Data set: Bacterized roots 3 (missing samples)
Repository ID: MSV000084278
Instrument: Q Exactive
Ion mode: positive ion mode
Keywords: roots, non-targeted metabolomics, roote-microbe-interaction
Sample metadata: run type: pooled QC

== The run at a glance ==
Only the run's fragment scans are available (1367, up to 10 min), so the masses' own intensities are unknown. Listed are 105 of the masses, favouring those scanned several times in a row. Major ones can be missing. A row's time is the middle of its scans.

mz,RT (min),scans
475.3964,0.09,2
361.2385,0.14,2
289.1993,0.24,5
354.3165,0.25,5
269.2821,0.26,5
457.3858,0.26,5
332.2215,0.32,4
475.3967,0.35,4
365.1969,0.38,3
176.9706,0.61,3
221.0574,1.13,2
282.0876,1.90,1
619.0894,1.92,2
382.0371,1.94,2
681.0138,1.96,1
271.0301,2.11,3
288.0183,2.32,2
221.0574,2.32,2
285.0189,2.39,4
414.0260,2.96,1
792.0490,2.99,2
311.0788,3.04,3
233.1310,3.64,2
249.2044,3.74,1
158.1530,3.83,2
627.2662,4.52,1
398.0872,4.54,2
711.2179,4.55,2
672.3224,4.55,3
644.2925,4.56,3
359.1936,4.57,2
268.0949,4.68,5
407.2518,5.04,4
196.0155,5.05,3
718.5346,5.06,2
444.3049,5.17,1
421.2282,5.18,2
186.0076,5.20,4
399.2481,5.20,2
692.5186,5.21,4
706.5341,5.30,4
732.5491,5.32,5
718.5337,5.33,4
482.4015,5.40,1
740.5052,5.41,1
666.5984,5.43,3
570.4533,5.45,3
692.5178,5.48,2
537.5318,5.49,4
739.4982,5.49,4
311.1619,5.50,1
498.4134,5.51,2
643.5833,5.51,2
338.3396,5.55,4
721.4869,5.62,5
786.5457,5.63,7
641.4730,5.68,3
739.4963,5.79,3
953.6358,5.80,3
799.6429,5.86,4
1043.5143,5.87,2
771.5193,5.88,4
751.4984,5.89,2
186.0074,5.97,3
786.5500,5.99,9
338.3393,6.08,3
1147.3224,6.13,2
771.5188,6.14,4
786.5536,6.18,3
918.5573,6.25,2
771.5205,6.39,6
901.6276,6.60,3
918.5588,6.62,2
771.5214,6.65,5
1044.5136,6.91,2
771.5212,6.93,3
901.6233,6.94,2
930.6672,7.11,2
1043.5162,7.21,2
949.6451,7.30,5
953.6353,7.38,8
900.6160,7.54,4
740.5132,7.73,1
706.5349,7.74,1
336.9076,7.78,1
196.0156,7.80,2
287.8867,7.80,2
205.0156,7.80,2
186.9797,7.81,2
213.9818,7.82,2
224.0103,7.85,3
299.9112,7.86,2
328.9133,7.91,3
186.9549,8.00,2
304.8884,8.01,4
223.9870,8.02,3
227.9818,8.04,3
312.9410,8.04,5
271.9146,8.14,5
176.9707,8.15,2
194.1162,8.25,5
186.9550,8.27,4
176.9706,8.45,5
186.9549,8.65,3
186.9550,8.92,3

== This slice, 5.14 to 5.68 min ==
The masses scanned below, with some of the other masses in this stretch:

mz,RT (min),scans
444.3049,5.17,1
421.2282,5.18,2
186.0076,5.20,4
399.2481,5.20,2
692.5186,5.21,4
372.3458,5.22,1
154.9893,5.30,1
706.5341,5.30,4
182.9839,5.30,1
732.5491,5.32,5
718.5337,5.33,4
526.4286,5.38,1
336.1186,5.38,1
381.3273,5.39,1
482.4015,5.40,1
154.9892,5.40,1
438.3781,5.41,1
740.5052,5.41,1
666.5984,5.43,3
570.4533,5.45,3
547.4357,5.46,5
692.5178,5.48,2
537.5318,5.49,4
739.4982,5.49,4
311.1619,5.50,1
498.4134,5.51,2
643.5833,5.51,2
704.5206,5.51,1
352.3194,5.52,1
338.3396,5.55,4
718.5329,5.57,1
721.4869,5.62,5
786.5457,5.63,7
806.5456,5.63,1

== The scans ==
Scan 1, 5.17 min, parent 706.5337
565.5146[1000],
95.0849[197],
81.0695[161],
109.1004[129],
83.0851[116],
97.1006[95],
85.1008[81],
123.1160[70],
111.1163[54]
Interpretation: Lipid: PE 33:0 (C38H76NO8P, [M+H]+). Sum composition; the individual chains are not resolved.
Peaks: m/z 565.5146 C36H69O4+ | m/z 123.1160 C9H15+ | m/z 111.1163 C8H15+ | m/z 109.1004 C8H13+ | m/z 97.1006 C7H13+ | m/z 95.0849 C7H11+ | m/z 85.1008 C6H13+ | m/z 83.0851 C6H11+ | m/z 81.0695 C6H9+

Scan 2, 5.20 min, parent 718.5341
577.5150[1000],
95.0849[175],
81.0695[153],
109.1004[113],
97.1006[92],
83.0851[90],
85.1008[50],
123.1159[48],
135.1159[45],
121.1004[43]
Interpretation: [M+H]+ of PE 34:1, C39H76NO8P (rule-based lipid annotation).
Peaks: m/z 577.5150 C37H69O4+ | m/z 135.1159 C10H15+ | m/z 123.1159 C9H15+ | m/z 121.1004 C9H13+ | m/z 109.1004 C8H13+ | m/z 97.1006 C7H13+ | m/z 95.0849 C7H11+ | m/z 85.1008 C6H13+ | m/z 83.0851 C6H11+ | m/z 81.0695 C6H9+

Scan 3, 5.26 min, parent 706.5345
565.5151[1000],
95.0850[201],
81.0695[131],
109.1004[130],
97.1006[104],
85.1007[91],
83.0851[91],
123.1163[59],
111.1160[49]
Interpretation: [M+H]+ of PE 33:0, C38H76NO8P (rule-based lipid annotation). Sum composition; the individual chains are not resolved.
Peaks: m/z 565.5151 C36H69O4+ | m/z 123.1163 C9H15+ | m/z 111.1160 C8H15+ | m/z 109.1004 C8H13+ | m/z 97.1006 C7H13+ | m/z 95.0850 C7H11+ | m/z 85.1007 C6H13+ | m/z 83.0851 C6H11+ | m/z 81.0695 C6H9+

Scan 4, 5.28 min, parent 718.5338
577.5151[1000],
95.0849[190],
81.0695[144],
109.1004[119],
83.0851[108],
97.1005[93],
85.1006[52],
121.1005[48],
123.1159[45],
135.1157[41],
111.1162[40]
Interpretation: Lipid: PE 34:1 (C39H76NO8P, [M+H]+).
Peaks: m/z 577.5151 C37H69O4+ | m/z 135.1157 C10H15+ | m/z 123.1159 C9H15+ | m/z 121.1005 C9H13+ | m/z 111.1162 C8H15+ | m/z 109.1004 C8H13+ | m/z 97.1005 C7H13+ | m/z 95.0849 C7H11+ | m/z 85.1006 C6H13+ | m/z 83.0851 C6H11+ | m/z 81.0695 C6H9+

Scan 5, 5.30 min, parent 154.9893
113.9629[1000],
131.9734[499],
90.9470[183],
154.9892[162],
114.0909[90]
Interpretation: Likely iron adduct ion: FeC4H7N2O+. Estimated probability 0.92.

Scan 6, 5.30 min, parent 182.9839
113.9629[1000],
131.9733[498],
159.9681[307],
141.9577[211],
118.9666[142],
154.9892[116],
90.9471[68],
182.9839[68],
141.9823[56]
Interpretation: Likely inorganic or metal-containing ion. Estimated probability 0.80.

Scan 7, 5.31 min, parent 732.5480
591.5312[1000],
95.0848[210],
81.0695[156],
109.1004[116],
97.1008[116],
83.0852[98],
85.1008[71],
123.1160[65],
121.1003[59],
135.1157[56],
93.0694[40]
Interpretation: [M+H]+ of PE 35:1, C40H78NO8P (rule-based lipid annotation). Only the total of carbons and double bonds is known.
Peaks: m/z 591.5312 C38H71O4+ | m/z 135.1157 C10H15+ | m/z 123.1160 C9H15+ | m/z 121.1003 C9H13+ | m/z 109.1004 C8H13+ | m/z 97.1008 C7H13+ | m/z 95.0848 C7H11+ | m/z 93.0694 C7H9+ | m/z 85.1008 C6H13+ | m/z 83.0852 C6H11+ | m/z 81.0695 C6H9+

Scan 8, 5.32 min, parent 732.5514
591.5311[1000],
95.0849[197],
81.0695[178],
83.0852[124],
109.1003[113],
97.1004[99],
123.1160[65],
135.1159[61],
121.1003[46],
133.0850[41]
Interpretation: Level 3: PE 35:1 | C40H78NO8P | [M+H]+. Only the total of carbons and double bonds is known.
Peaks: m/z 591.5311 C38H71O4+ | m/z 135.1159 C10H15+ | m/z 123.1160 C9H15+ | m/z 121.1003 C9H13+ | m/z 109.1003 C8H13+ | m/z 97.1004 C7H13+ | m/z 95.0849 C7H11+ | m/z 83.0852 C6H11+ | m/z 81.0695 C6H9+

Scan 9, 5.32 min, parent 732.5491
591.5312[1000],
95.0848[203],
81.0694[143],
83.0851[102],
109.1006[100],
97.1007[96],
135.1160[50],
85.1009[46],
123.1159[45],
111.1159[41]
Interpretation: PE 35:1, C40H78NO8P, [M+H]+; phosphatidylethanolamine by its class-specific fragments. Sum composition; the individual chains are not resolved.
Peaks: m/z 591.5312 C38H71O4+ | m/z 135.1160 C10H15+ | m/z 123.1159 C9H15+ | m/z 111.1159 C8H15+ | m/z 109.1006 C8H13+ | m/z 97.1007 C7H13+ | m/z 95.0848 C7H11+ | m/z 85.1009 C6H13+ | m/z 83.0851 C6H11+ | m/z 81.0694 C6H9+

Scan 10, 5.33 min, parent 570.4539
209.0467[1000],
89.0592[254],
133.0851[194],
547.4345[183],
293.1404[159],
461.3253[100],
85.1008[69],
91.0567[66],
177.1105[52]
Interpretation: Composition C29H64NO9+; not identified further. This scan alone may not settle the call.

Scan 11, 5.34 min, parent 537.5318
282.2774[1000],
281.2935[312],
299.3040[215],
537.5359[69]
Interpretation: [M+H]+ of C34H68N2O2; probably N-[2-(hexadecanoylamino)ethyl]hexadecanamide, CCCCCCCCCCCCCCCC(=O)NCCNC(=O)CCCCCCCCCCCCCCC or a near isomer. Estimated probability 0.73.
Peaks: m/z 537.5359 C34H69N2O2+ (precursor) | m/z 299.3040 C18H39N2O+ | m/z 282.2774 C18H36NO+ | m/z 281.2935 C18H37N2+

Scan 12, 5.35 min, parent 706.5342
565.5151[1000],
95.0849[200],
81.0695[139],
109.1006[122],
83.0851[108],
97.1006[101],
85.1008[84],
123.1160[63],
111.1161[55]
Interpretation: Level 3: PE 33:0 | C38H76NO8P | [M+H]+.
Peaks: m/z 565.5151 C36H69O4+ | m/z 123.1160 C9H15+ | m/z 111.1161 C8H15+ | m/z 109.1006 C8H13+ | m/z 97.1006 C7H13+ | m/z 95.0849 C7H11+ | m/z 85.1008 C6H13+ | m/z 83.0851 C6H11+ | m/z 81.0695 C6H9+

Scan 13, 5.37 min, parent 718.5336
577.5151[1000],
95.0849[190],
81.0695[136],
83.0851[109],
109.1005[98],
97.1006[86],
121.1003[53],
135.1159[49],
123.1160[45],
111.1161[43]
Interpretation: Level 3: PE 34:1 | C39H76NO8P | [M+H]+. Only the total of carbons and double bonds is known.
Peaks: m/z 577.5151 C37H69O4+ | m/z 135.1159 C10H15+ | m/z 123.1160 C9H15+ | m/z 121.1003 C9H13+ | m/z 111.1161 C8H15+ | m/z 109.1005 C8H13+ | m/z 97.1006 C7H13+ | m/z 95.0849 C7H11+ | m/z 83.0851 C6H11+ | m/z 81.0695 C6H9+

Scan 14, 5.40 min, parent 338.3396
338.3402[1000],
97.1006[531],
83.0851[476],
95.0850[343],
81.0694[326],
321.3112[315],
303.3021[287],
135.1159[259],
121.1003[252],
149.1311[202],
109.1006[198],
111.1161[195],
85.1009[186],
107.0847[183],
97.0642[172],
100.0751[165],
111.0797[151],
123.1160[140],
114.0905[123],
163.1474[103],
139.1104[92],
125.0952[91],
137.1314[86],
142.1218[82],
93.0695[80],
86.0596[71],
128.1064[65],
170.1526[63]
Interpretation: Likely formula C22H43NO ([M+H]+, ion C22H44NO+). Estimated probability 0.97. Likely class: Fatty Acyls.
Peaks: m/z 338.3402 C22H44NO+ (precursor) | m/z 303.3021 C22H39+ | m/z 170.1526 C10H20NO+ | m/z 163.1474 C12H19+ | m/z 149.1311 C11H17+ | m/z 142.1218 C8H16NO+ | m/z 139.1104 C9H15O+ | m/z 137.1314 C10H17+ | m/z 135.1159 C10H15+ | m/z 128.1064 C7H14NO+ | m/z 125.0952 C8H13O+ | m/z 123.1160 C9H15+ | m/z 121.1003 C9H13+ | m/z 114.0905 C6H12NO+ | m/z 111.1161 C8H15+ | m/z 111.0797 C7H11O+ | m/z 109.1006 C8H13+ | m/z 107.0847 C8H11+ | m/z 100.0751 C5H10NO+ | m/z 97.1006 C7H13+ | m/z 97.0642 C6H9O+ | m/z 95.0850 C7H11+ | m/z 93.0695 C7H9+ | m/z 86.0596 C4H8NO+ | m/z 85.1009 C6H13+ | m/z 83.0851 C6H11+ | m/z 81.0694 C6H9+

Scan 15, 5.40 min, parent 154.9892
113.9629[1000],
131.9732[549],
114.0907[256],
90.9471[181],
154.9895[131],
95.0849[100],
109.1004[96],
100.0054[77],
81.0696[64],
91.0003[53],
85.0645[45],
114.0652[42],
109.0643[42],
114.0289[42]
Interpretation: Likely iron adduct ion: FeC4H7N2O+. Estimated probability 0.92.

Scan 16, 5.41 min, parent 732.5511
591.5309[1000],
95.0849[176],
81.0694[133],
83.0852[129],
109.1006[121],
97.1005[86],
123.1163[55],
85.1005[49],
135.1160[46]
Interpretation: Fragments are those of a phosphatidylethanolamine. Mass fits PE 35:1, C40H78NO8P, as [M+H]+. Sum composition; the individual chains are not resolved.
Peaks: m/z 591.5309 C38H71O4+ | m/z 135.1160 C10H15+ | m/z 123.1163 C9H15+ | m/z 109.1006 C8H13+ | m/z 97.1005 C7H13+ | m/z 95.0849 C7H11+ | m/z 85.1005 C6H13+ | m/z 83.0852 C6H11+ | m/z 81.0694 C6H9+

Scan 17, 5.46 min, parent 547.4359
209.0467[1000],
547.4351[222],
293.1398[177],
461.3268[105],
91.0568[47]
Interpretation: Tentative formulas, best first: C31H63O5S+, score 0.52. Top candidate: [M+H]+ of C31H62O5S. If C31H63O5S+: assigned ions: 461.3268 C25H49O5S+, 293.1398 C13H25O5S+, 209.0467 C7H13O5S+, 91.0568 C4H11S+. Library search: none.

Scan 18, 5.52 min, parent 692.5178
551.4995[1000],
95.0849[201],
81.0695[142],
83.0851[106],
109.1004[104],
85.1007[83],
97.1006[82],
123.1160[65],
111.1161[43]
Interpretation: Lipid: PE 32:0 (C37H74NO8P, [M+H]+).
Peaks: m/z 551.4995 C35H67O4+ | m/z 123.1160 C9H15+ | m/z 111.1161 C8H15+ | m/z 109.1004 C8H13+ | m/z 97.1006 C7H13+ | m/z 95.0849 C7H11+ | m/z 85.1007 C6H13+ | m/z 83.0851 C6H11+ | m/z 81.0695 C6H9+

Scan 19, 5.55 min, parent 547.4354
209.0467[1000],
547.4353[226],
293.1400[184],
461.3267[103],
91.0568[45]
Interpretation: Level 4: C31H62O5S | [M+H]+.
Peaks: m/z 547.4353 C31H63O5S+ (precursor) | m/z 461.3267 C25H49O5S+ | m/z 293.1400 C13H25O5S+ | m/z 209.0467 C7H13O5S+ | m/z 91.0568 C4H11S+

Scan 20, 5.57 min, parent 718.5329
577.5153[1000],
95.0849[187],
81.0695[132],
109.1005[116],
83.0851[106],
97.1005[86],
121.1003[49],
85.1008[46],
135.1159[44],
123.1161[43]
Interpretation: Fragments are those of a phosphatidylethanolamine. Mass fits PE 34:1, C39H76NO8P, as [M+H]+.
Peaks: m/z 577.5153 C37H69O4+ | m/z 135.1159 C10H15+ | m/z 123.1161 C9H15+ | m/z 121.1003 C9H13+ | m/z 109.1005 C8H13+ | m/z 97.1005 C7H13+ | m/z 95.0849 C7H11+ | m/z 85.1008 C6H13+ | m/z 83.0851 C6H11+ | m/z 81.0695 C6H9+

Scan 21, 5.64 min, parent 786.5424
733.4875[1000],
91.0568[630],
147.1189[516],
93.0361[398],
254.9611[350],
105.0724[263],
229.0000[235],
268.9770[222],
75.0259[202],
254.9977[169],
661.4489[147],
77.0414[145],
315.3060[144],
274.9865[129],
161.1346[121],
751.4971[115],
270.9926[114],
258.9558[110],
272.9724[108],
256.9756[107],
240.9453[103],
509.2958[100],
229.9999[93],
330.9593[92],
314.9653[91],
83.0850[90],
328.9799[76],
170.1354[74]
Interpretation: Low-mass fragments fit 83.0850 C6H11+. No formula scored well. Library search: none.

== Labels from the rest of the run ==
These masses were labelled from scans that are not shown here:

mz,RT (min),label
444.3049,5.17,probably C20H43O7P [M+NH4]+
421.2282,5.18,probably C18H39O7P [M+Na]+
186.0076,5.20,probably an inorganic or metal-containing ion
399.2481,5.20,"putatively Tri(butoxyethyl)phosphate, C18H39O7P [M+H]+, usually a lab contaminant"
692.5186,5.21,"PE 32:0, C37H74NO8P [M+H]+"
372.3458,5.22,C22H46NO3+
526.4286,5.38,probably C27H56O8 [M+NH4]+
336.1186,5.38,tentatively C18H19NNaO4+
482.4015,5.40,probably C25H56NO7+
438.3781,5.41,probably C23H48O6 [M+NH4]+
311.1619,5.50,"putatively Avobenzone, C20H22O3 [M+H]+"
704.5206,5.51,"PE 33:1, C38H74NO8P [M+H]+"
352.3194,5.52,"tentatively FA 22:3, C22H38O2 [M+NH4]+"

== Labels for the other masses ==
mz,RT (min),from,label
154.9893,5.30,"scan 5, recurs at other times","probably an iron adduct ion (perhaps background, or a peak's tail)"
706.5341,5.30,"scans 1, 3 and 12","PE 33:0, C38H76NO8P [M+H]+"
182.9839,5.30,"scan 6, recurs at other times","probably an inorganic or metal-containing ion (perhaps background, or a peak's tail)"
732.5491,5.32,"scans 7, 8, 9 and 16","PE 35:1, C40H78NO8P [M+H]+"
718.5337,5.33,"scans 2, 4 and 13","PE 34:1, C39H76NO8P [M+H]+"
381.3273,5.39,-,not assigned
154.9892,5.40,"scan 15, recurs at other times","probably an iron adduct ion (perhaps background, or a peak's tail)"
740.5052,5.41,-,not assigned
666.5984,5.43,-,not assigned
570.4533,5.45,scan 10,probably C29H64NO9+
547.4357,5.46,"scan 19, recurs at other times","probably C31H62O5S [M+H]+ (perhaps background, or a peak's tail)"
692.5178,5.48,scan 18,"PE 32:0, C37H74NO8P [M+H]+"
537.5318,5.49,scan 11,"likely N-[2-(hexadecanoylamino)ethyl]hexadecanamide or an isomer, C34H68N2O2 [M+H]+, usually a lab contaminant"
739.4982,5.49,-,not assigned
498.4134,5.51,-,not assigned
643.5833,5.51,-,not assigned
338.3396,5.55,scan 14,probably C22H43NO [M+H]+
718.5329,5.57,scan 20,"PE 34:1, C39H76NO8P [M+H]+"
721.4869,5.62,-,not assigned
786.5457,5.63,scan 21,not assigned
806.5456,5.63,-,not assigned